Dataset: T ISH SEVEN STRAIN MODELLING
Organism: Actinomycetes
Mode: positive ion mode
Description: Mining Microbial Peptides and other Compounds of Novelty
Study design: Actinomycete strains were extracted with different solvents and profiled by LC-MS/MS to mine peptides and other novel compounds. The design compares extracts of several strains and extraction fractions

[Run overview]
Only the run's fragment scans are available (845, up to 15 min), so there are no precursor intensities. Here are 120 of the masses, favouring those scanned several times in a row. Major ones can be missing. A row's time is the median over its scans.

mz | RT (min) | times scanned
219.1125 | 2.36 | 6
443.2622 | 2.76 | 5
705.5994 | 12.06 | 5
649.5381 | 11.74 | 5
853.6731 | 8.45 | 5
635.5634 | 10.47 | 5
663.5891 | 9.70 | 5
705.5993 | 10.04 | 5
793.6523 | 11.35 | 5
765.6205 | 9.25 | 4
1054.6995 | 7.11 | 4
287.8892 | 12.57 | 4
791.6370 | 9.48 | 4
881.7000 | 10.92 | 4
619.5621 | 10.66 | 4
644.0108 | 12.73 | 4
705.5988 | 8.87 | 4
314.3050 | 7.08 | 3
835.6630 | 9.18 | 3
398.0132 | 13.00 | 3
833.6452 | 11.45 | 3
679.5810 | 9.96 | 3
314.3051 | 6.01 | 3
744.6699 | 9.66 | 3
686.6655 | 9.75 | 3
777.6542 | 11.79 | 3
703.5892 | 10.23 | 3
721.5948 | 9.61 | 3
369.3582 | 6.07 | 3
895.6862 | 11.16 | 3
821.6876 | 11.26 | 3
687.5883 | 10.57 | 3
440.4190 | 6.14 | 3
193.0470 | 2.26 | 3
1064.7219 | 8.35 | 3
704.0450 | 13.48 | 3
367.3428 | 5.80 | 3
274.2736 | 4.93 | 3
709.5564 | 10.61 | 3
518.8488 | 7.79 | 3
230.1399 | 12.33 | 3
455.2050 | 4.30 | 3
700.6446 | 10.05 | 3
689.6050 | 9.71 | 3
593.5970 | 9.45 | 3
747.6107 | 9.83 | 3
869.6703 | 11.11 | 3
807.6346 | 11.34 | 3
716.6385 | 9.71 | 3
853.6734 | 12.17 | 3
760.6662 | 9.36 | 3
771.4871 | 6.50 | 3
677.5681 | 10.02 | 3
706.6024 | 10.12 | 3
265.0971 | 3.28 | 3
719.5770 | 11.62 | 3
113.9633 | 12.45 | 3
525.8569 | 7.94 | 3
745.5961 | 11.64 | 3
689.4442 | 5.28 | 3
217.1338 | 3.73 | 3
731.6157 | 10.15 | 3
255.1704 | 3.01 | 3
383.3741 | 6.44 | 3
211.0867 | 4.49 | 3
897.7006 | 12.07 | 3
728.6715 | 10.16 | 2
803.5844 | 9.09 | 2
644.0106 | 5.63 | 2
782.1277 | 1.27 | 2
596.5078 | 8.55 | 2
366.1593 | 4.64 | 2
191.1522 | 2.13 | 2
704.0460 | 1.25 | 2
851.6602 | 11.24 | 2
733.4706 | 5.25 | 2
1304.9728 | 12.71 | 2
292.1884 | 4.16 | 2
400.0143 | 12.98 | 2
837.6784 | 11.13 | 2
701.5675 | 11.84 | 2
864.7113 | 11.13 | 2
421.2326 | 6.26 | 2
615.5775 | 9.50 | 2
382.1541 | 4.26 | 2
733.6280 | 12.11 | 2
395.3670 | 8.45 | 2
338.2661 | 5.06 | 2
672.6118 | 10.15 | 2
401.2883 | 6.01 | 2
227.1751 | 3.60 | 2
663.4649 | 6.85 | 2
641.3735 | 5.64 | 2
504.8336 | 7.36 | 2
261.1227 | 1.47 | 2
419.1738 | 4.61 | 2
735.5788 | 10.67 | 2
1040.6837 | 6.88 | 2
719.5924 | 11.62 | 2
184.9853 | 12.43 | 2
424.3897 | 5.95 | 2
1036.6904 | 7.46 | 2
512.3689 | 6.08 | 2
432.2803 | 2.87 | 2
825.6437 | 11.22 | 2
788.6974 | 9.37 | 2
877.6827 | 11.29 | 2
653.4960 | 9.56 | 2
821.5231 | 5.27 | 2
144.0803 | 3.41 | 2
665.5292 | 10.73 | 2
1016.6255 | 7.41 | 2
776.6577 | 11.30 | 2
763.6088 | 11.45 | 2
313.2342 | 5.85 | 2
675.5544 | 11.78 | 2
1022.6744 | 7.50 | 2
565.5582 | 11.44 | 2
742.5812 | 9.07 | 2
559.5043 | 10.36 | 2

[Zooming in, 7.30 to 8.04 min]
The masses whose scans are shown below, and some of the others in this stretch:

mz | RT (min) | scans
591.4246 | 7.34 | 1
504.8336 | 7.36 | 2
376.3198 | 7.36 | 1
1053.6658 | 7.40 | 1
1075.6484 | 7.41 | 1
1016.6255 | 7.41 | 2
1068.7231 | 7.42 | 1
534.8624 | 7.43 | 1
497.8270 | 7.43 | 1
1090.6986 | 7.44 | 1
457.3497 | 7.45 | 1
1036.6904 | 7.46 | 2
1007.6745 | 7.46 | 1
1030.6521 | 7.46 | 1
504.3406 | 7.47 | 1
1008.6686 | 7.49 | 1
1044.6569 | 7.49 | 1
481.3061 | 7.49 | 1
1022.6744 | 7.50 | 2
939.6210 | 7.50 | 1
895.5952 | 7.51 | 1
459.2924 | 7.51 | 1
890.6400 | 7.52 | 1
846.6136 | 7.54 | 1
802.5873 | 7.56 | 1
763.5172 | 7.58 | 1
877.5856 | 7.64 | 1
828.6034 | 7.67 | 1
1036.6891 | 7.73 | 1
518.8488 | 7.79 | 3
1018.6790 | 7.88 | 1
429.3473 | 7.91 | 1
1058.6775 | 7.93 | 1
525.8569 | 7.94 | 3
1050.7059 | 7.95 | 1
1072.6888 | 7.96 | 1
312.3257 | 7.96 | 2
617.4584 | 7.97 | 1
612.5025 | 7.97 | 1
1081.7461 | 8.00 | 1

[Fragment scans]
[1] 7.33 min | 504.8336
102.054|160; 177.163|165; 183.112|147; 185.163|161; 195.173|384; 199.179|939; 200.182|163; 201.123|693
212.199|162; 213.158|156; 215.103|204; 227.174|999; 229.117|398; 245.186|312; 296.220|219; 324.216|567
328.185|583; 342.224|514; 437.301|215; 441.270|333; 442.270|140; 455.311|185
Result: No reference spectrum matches. No confident formula. By mass alone: 102.054 C4H8NO2+.

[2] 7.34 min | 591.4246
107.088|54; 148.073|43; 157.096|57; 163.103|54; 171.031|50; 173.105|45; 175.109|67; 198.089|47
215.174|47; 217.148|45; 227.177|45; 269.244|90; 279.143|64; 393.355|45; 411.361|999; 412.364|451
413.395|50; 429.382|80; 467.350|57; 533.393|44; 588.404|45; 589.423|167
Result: Ion C35H59O7+, likely [M+H]+ of C35H58O7; structure open. Estimated probability 0.70.
Peak assignments:
m/z 227.177 C17H23+
m/z 279.143 C12H23O7+
m/z 411.361 C29H47O+
m/z 413.395 C26H53O3+

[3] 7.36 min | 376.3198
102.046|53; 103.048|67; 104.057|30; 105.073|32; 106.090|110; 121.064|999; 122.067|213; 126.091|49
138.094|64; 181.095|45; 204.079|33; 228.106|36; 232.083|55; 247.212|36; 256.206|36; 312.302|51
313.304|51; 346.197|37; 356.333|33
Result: Composition C24H42NO2+; not identified further. Estimated probability 0.98.
Peak assignments:
m/z 121.064 C8H9O+
m/z 126.091 C7H12NO+

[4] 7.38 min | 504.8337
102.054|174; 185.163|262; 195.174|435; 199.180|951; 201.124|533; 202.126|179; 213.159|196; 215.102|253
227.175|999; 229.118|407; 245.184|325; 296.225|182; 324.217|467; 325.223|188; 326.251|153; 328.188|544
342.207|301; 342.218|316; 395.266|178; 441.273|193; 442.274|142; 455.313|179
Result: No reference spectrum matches. No confident formula. By mass alone: 102.054 C4H8NO2+.

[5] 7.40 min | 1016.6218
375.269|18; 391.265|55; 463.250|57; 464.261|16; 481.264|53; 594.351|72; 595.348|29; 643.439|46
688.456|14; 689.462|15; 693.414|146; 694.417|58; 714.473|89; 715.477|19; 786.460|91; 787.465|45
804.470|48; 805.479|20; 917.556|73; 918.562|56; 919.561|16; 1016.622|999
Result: Tentative composition C50H87N7NaO13+. Another ion of the same compound would help confirm this. Estimated probability 0.52.

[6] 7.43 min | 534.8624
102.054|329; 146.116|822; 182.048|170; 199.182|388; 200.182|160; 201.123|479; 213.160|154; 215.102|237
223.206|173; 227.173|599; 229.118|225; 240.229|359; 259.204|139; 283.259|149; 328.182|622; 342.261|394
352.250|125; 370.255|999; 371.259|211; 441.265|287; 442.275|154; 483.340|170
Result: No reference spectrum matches. No confident formula. By mass alone: 102.054 C4H8NO2+.

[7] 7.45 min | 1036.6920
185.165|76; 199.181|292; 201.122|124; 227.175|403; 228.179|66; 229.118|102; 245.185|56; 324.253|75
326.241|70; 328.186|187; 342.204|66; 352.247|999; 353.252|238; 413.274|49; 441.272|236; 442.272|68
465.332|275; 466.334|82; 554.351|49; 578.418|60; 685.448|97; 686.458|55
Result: Ion C53H94N7O13+, likely [M+H]+ of C53H93N7O13; structure open. Estimated probability 0.91.
Peak assignments:
m/z 185.165 C10H21N2O+
m/z 199.181 C11H23N2O+
m/z 201.122 C9H17N2O3+
m/z 227.175 C12H23N2O2+
m/z 245.185 C12H25N2O3+
m/z 324.253 C19H34NO3+
m/z 326.241 C17H32N3O3+
Candidates for C53H93N7O13 [M+H]+, with the chance of each:
Surfactin C, CC(C)CCCCCCCCCC1CC(O)=NC(CCC(=O)O)C(O)=NC(CC(C)C)C(O)=NC(CC(C)C)C(O)=NC(C(C)C)C(O)=NC(CC(=O)O)C(O)=NC(CC(C)C)C(O)=NC(CC(C)C)C(=O)O1, p=0.11
CCCCCCCCCCCCC1CC(=O)NC(CCC(=O)O)C(=O)NC(CC(C)C)C(=O)NC(CC(C)C)C(=O)NC(C(C)C)C(=O)NC(CC(=O)O)C(=O)NC(CC(C)C)C(=O)NC(CC(C)C)C(=O)O1, p=0.11
CCC(C)CCCCCCCCC1CC(O)=NC(CCC(=O)O)C(O)=NC(CC(C)C)C(O)=NC(CC(C)C)C(O)=NC(C(C)C)C(O)=NC(CC(=O)O)C(O)=NC(CC(C)C)C(O)=NC(CC(C)C)C(=O)O1, p=0.06
CC(C)CCCCCCCCCCC1OC(=O)C(CC(C)C)NC(=O)C(CC(C)C)NC(=O)C(CC(=O)O)NC(=O)C(C(C)C)NC(=O)C(CC(C)C)NC(=O)C(CC(C)C)NC(=O)C(CCC(=O)O)NC1=O, p=0.04
not listed, p=0.68

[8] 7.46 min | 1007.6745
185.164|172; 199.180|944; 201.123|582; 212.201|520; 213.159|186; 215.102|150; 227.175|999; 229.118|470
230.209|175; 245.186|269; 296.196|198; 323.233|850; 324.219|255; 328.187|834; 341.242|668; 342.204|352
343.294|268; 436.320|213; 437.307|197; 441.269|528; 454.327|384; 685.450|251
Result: Ion C51H91N8O12+, likely [M+H]+ of C51H90N8O12; structure open. Estimated probability 0.91. Likely class: Peptidomimetics.
Peak assignments:
m/z 185.164 C10H21N2O+
m/z 199.180 C11H23N2O+
m/z 201.123 C9H17N2O3+
m/z 212.201 C13H26NO+
m/z 213.159 C11H21N2O2+
m/z 227.175 C12H23N2O2+
m/z 245.186 C12H25N2O3+
m/z 296.196 C15H26N3O3+
m/z 324.219 C19H26N5+
Candidates for C51H90N8O12 [M+H]+, with the chance of each:
Lichenysin G13, CCC(C)CCCCCCC1CC(=O)NC(CCC(N)=O)C(=O)NC(CC(C)C)C(=O)NC(CC(C)C)C(=O)NC(C(C)C)C(=O)NC(CC(=O)O)C(=O)NC(CC(C)C)C(=O)NC(C(C)CC)C(=O)O1, p=0.07
CCCCCCCCCCC1CC(=O)NC(CCC(N)=O)C(=O)NC(CC(C)C)C(=O)NC(CC(C)C)C(=O)NC(C(C)C)C(=O)NC(CC(=O)O)C(=O)NC(CC(C)C)C(=O)NC(C(C)CC)C(=O)O1, p=0.05
CCC(C)C1NC(=O)C(CC(C)C)NC(=O)C(CC(=O)O)NC(=O)C(C(C)C)NC(=O)C(CC(C)C)NC(=O)C(CC(C)C)NC(=O)C(CCC(N)=O)NC(=O)CC(CCCCCCCC(C)C)OC1=O, p=0.04
not listed, p=0.84

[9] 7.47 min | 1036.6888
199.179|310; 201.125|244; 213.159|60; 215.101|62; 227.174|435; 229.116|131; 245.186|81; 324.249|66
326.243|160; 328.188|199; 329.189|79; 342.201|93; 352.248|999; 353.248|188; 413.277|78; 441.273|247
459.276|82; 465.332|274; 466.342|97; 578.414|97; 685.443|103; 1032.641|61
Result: Ion C53H94N7O13+, likely [M+H]+ of C53H93N7O13; structure open. Another ion of the same compound would help confirm this. Estimated probability 0.72.
Peak assignments:
m/z 199.179 C11H23N2O+
m/z 213.159 C11H21N2O2+
m/z 227.174 C12H23N2O2+
m/z 229.116 C10H17N2O4+
m/z 245.186 C12H25N2O3+
m/z 326.243 C17H32N3O3+

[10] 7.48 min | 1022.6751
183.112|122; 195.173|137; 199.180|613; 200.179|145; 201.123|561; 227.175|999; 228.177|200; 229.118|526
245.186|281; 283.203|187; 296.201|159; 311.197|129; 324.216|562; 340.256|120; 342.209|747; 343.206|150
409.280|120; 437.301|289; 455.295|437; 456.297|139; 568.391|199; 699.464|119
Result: Tentatively [Leu4]Surfactin, CC(C)CCCCCCCC1CC(=O)NC(CCC(=O)O)C(=O)NC(CC(C)C)C(=O)NC(CC(C)C)C(=O)NC(CC(C)C)C(=O)NC(CC(=O)O)C(=O)NC(CC(C)C)C(=O)NC(CC(C)C)C(=O)O1 or a related isomer (C52H91N7O13, [M+H]+). Estimated probability 0.52.
Peak assignments:
m/z 183.112 C9H15N2O2+
m/z 195.173 C13H23O+
m/z 199.180 C11H23N2O+
m/z 201.123 C9H17N2O3+
m/z 227.175 C12H23N2O2+
m/z 245.186 C12H25N2O3+

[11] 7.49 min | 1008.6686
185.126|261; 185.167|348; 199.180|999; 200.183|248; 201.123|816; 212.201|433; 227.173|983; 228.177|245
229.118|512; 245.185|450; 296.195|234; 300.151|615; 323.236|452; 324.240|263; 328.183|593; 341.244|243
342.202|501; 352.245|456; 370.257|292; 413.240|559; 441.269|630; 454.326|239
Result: Tentative composition C51H91N8O12+. What was isolated is the M+1 isotope of that ion. Estimated probability 0.68.

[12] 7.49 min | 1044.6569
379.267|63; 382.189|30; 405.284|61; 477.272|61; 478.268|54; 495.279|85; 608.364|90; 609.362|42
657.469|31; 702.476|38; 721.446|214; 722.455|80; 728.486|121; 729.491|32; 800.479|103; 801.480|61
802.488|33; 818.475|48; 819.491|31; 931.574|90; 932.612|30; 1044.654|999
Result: Elutes with scan 10, and the two masses fit one molecule, C52H91N7O13, as [M+H]+ there and [M+Na]+ here. Going by this scan only: Tentatively [Ile4]Surfactin, CCC(C)C1NC(=O)C(CC(C)C)NC(=O)C(CC(C)C)NC(=O)C(CCC(=O)O)NC(=O)CC(CCCCCCCC(C)C)OC(=O)C(CC(C)C)NC(=O)C(CC(C)C)NC(=O)C(CC(=O)O)NC1=O or a related isomer (C52H91N7O13, [M+Na]+). Estimated probability 0.51.
Candidates for C52H91N7O13 [M+Na]+, with the chance of each:
[Leu4]Surfactin, CC(C)CCCCCCCC1CC(=O)NC(CCC(=O)O)C(=O)NC(CC(C)C)C(=O)NC(CC(C)C)C(=O)NC(CC(C)C)C(=O)NC(CC(=O)O)C(=O)NC(CC(C)C)C(=O)NC(CC(C)C)C(=O)O1, p=0.04
[Ile4]Surfactin, CCC(C)C1NC(=O)C(CC(C)C)NC(=O)C(CC(C)C)NC(=O)C(CCC(=O)O)NC(=O)CC(CCCCCCCC(C)C)OC(=O)C(CC(C)C)NC(=O)C(CC(C)C)NC(=O)C(CC(=O)O)NC1=O, p=0.04
[Ile2,4,7]Surfactin, CCC(C)C1NC(=O)C(CC(C)C)NC(=O)C(C(C)CC)NC(=O)C(CCC(=O)O)NC(=O)CC(CCCCCCCC(C)C)OC(=O)C(C(C)CC)NC(=O)C(CC(C)C)NC(=O)C(CC(=O)O)NC1=O, p=0.04
CCC(C)C1NC(=O)C(CC(C)C)NC(=O)C(CC(=O)O)NC(=O)C(C(C)C)NC(=O)C(CC(C)C)NC(=O)C(CC(C)C)NC(=O)C(CCC(=O)O)NC(=O)CC(CCCCCCCCC(C)C)OC1=O, p=0.03
not listed, p=0.85

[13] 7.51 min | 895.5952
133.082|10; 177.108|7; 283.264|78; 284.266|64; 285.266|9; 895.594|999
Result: Tentatively CCCCCCCCCCCCCCCC(=O)OCCOCCOCCOCCOCCOCCOCCOCCOCCOCCOCCOCCOCCOCCO or a related isomer (C44H88O16, [M+Na]+).

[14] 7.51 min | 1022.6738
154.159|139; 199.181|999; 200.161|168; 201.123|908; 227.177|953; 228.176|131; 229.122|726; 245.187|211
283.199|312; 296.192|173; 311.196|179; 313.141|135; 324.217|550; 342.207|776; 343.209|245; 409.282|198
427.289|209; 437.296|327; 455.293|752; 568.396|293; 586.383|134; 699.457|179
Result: Tentatively [Leu4]Surfactin, CC(C)CCCCCCCC1CC(=O)NC(CCC(=O)O)C(=O)NC(CC(C)C)C(=O)NC(CC(C)C)C(=O)NC(CC(C)C)C(=O)NC(CC(=O)O)C(=O)NC(CC(C)C)C(=O)NC(CC(C)C)C(=O)O1 or a related isomer (C52H91N7O13, [M+H]+). Estimated probability 0.52.
Peak assignments:
m/z 154.159 C10H20N+
m/z 199.181 C11H23N2O+
m/z 200.161 C7H18N7+
m/z 201.123 C9H17N2O3+
m/z 227.177 C17H23+
m/z 229.122 C15H17O2+
m/z 283.199 C15H27N2O3+
m/z 296.192 C10H26N5O5+

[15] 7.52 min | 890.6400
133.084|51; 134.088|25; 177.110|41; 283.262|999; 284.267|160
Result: Elutes with scan 13, and together they fit one molecule, C44H88O16, as [M+Na]+ there and [M+NH4]+ here. [M+NH4]+ of C44H88O16; probably CCCCCCCCCCCCCCCC(=O)OCCOCCOCCOCCOCCOCCOCCOCCOCCOCCOCCOCCOCCOCCO or a near isomer. Estimated probability 0.72.
Peak assignments:
m/z 133.084 C6H13O3+
m/z 177.110 C8H17O4+
m/z 283.262 C18H35O2+

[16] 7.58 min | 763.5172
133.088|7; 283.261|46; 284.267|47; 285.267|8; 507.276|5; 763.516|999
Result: Tentatively CCCCCCCCCCCCCCCC(=O)OCCOCCOCCOCCOCCOCCOCCOCCOCCOCCOCCO or a related isomer (C38H76O13, [M+Na]+). Another ion of the same compound would help confirm this. Estimated probability 0.57.
Peak assignments:
m/z 283.261 C18H35O2+
m/z 507.276 C22H44NaO11+
m/z 763.516 C38H76NaO13+ precursor

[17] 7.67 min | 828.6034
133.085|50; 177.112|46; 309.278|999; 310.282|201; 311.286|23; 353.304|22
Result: Tentatively CCCCCCCCC=CCCCCCCCC(=O)OCCOCCOCCOCCOCCOCCOCCOCCOCCOCCOCCOCCO or a related isomer (C42H82O14, [M+NH4]+). Estimated probability 0.58.
Peak assignments:
m/z 133.085 C6H13O3+
m/z 177.112 C8H17O4+
m/z 309.278 C20H37O2+

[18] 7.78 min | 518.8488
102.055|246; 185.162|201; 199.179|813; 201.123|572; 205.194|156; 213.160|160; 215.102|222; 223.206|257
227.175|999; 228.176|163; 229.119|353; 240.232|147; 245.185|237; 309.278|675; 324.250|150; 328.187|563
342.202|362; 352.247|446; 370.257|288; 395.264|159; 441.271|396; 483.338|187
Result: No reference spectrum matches. No confident formula. By mass alone: 102.055 C4H8NO2+.

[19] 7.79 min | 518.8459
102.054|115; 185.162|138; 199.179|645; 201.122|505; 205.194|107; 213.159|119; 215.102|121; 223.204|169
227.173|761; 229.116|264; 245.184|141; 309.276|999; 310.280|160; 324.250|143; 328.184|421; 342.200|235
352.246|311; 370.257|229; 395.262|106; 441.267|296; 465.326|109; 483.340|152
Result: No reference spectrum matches. No confident formula. By mass alone: 102.054 C4H8NO2+.

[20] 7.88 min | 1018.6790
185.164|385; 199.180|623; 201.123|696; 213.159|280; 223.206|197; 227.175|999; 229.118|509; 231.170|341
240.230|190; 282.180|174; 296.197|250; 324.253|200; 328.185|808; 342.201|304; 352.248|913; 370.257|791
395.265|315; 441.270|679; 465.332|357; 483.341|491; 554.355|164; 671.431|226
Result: [M+H-H2O]+ of C53H93N7O13: Surfactin C, CC(C)CCCCCCCCCC1CC(O)=NC(CCC(=O)O)C(O)=NC(CC(C)C)C(O)=NC(CC(C)C)C(O)=NC(C(C)C)C(O)=NC(CC(=O)O)C(O)=NC(CC(C)C)C(O)=NC(CC(C)C)C(=O)O1, or an isomer much like it. Estimated probability 0.92.
Peak assignments:
m/z 185.164 C10H21N2O+
m/z 199.180 C11H23N2O+
m/z 201.123 C9H17N2O3+
m/z 213.159 C11H21N2O2+
m/z 223.206 C15H27O+
m/z 227.175 C12H23N2O2+
m/z 231.170 C11H23N2O3+
m/z 240.230 C15H30NO+
m/z 282.180 C14H24N3O3+
m/z 324.253 C19H34NO3+
Candidates for C53H93N7O13 [M+H-H2O]+, with the chance of each:
Surfactin C, CC(C)CCCCCCCCCC1CC(O)=NC(CCC(=O)O)C(O)=NC(CC(C)C)C(O)=NC(CC(C)C)C(O)=NC(C(C)C)C(O)=NC(CC(=O)O)C(O)=NC(CC(C)C)C(O)=NC(CC(C)C)C(=O)O1, p=0.14
not listed, p=0.86

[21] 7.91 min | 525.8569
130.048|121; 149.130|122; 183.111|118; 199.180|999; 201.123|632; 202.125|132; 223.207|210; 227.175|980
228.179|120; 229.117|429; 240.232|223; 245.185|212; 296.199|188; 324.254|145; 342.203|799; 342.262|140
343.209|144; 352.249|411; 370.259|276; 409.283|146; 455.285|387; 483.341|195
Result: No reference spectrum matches. No confident formula.

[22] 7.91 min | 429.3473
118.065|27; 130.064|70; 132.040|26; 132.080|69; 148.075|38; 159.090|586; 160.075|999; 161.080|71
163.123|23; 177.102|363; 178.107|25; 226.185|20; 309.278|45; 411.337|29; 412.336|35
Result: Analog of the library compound (CCCCCCCCCCCCCCCCC(=O)NC(Cc1c[nH]c2ccccc12)C(=O)O); mass difference -27.9949, -CO. (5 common, 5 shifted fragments) That gives C27H44N2O2 ([M+H]+). The scaffold is a hypothesis.
Peak assignments:
m/z 118.065 C8H8N+
m/z 130.064 C9H8N+
m/z 132.080 C9H10N+
m/z 159.090 C10H11N2+
m/z 160.075 C10H10NO+
m/z 177.102 C10H13N2O+
m/z 411.337 C27H43N2O+ (H2O lost)

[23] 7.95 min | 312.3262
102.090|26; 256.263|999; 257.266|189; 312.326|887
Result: Tentatively N-ethyloctadecanamide, CCCCCCCCCCCCCCCCCC(=O)NCC or a related isomer (C20H41NO, [M+H]+). Estimated probability 0.52.
Peak assignments:
m/z 256.263 C16H34NO+ (C4H8 lost)
m/z 312.326 C20H42NO+ precursor

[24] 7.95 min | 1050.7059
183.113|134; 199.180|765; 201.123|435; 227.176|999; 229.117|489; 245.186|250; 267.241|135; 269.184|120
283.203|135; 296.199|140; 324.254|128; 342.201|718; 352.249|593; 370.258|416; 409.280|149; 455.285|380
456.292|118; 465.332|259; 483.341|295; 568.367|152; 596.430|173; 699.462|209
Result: Ion C54H96N7O13+, likely [M+H]+ of C54H95N7O13; structure open. Estimated probability 0.95.
Peak assignments:
m/z 183.113 C9H15N2O2+
m/z 199.180 C11H23N2O+
m/z 201.123 C9H17N2O3+
m/z 227.176 C12H23N2O2+
m/z 245.186 C12H25N2O3+
m/z 267.241 C16H31N2O+
m/z 269.184 C14H25N2O3+
m/z 283.203 C20H27O+
m/z 296.199 C20H26NO+

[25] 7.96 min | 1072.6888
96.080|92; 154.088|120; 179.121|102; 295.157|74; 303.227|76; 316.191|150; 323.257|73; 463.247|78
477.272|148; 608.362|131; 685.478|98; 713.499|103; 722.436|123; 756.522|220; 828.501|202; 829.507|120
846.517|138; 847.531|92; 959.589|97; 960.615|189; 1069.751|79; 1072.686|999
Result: Appears at about the same time as scan 24, and the two masses fit one molecule, C54H95N7O13, as [M+H]+ there and [M+Na]+ here. So this ion is probably C54H95N7NaO13+.
Peak assignments:
m/z 96.080 C6H10N+
m/z 323.257 C20H35O3+
m/z 1072.686 C54H95N7NaO13+ precursor

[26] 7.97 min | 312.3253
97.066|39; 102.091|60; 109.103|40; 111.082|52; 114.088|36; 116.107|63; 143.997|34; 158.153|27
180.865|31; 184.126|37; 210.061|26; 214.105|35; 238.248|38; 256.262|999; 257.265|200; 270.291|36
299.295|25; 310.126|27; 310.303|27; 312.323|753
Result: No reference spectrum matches. Candidate ion formulas, none certain: C20H42NO+, score 0.42. Mass differences fit C4H8 to 256.262. By mass alone: 116.107 C6H14NO+.

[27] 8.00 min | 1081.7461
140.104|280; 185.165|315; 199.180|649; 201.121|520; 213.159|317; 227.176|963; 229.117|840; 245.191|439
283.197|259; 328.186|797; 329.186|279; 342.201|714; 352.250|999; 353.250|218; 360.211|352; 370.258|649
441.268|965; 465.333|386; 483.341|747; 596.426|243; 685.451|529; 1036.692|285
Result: Tentative composition C55H101N8O13+. Estimated probability 0.58.
Peak assignments:
m/z 185.165 C10H21N2O+
m/z 199.180 C11H23N2O+
m/z 213.159 C11H21N2O2+
m/z 227.176 C12H23N2O2+
m/z 245.191 C17H25O+
m/z 352.250 C21H30N5+
m/z 1036.692 C53H94N7O13+ (C2H7N lost)

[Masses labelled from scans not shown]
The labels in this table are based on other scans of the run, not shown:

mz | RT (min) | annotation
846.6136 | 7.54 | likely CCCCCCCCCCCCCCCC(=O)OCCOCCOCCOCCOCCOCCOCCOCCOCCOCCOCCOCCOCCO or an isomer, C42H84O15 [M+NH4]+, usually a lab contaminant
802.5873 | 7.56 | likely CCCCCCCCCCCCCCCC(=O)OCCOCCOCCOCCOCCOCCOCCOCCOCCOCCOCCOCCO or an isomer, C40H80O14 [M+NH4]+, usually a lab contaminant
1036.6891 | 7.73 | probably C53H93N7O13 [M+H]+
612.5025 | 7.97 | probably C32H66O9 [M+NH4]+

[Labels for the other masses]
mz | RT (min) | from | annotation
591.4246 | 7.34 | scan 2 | probably C35H58O7 [M+H]+
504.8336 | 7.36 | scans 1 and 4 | unlabelled
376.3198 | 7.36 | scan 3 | C24H42NO2+
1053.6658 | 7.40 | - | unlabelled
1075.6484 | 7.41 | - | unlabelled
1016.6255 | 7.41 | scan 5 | tentatively C50H87N7NaO13+
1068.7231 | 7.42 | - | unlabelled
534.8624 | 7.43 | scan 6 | unlabelled
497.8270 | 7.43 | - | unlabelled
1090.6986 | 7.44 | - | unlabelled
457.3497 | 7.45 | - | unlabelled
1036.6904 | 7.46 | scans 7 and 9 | probably C53H93N7O13 [M+H]+
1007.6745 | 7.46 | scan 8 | probably C51H90N8O12 [M+H]+
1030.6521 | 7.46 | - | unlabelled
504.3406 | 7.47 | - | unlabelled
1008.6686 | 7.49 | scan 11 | perhaps an isotope peak of C51H91N8O12+
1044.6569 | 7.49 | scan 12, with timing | tentatively [Ile4]Surfactin or an isomer, C52H91N7O13 [M+Na]+, though it may just be [M+Na]+ of the molecule that gives 1022.6744 (tentatively [Leu4]Surfactin or an isomer)
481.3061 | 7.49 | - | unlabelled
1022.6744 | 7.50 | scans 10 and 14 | tentatively [Leu4]Surfactin or an isomer, C52H91N7O13 [M+H]+
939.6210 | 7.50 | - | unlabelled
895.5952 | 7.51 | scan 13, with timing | probably [M+Na]+ of the molecule that gives 890.6400 (C44H88O16), usually a lab contaminant
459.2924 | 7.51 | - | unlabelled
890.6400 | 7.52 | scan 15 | likely CCCCCCCCCCCCCCCC(=O)OCCOCCOCCOCCOCCOCCOCCOCCOCCOCCOCCOCCOCCOCCO or an isomer, C44H88O16 [M+NH4]+, usually a lab contaminant
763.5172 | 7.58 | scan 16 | tentatively CCCCCCCCCCCCCCCC(=O)OCCOCCOCCOCCOCCOCCOCCOCCOCCOCCOCCO or an isomer, C38H76O13 [M+Na]+, usually a lab contaminant
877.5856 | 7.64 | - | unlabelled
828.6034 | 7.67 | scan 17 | tentatively CCCCCCCCC=CCCCCCCCC(=O)OCCOCCOCCOCCOCCOCCOCCOCCOCCOCCOCCOCCO or an isomer, C42H82O14 [M+NH4]+, usually a lab contaminant
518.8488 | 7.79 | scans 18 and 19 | unlabelled
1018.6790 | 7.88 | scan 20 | Surfactin C or an isomer, C53H93N7O13 [M+H-H2O]+
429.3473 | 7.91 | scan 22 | probably C27H44N2O2 [M+H]+
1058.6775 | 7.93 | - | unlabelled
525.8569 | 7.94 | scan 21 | unlabelled
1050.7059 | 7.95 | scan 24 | probably C54H95N7O13 [M+H]+
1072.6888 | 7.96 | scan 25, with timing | probably [M+Na]+ of the molecule that gives 1050.7059 (C54H95N7O13)
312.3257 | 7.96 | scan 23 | tentatively N-ethyloctadecanamide or an isomer, C20H41NO [M+H]+, usually a lab contaminant
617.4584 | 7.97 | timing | probably [M+Na]+ of the molecule that gives 612.5025 (C32H66O9)
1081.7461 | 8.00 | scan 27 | tentatively C55H101N8O13+

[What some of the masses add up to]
- At 7.52 min, 2 masses probably come from one molecule, likely CCCCCCCCCCCCCCCC(=O)OCCOCCOCCOCCOCCOCCOCCOCCOCCOCCOCCOCCOCCOCCO or an isomer (C44H88O16), usually a lab contaminant: 890.6400 [M+NH4]+ and 895.5952 [M+Na]+.
- At 7.95 min, 2 masses probably come from one molecule, C54H95N7O13: 1050.7059 [M+H]+ and 1072.6888 [M+Na]+.
- At 7.97 min, 2 masses probably come from one molecule, C32H66O9: 612.5025 [M+NH4]+ and 617.4584 [M+Na]+.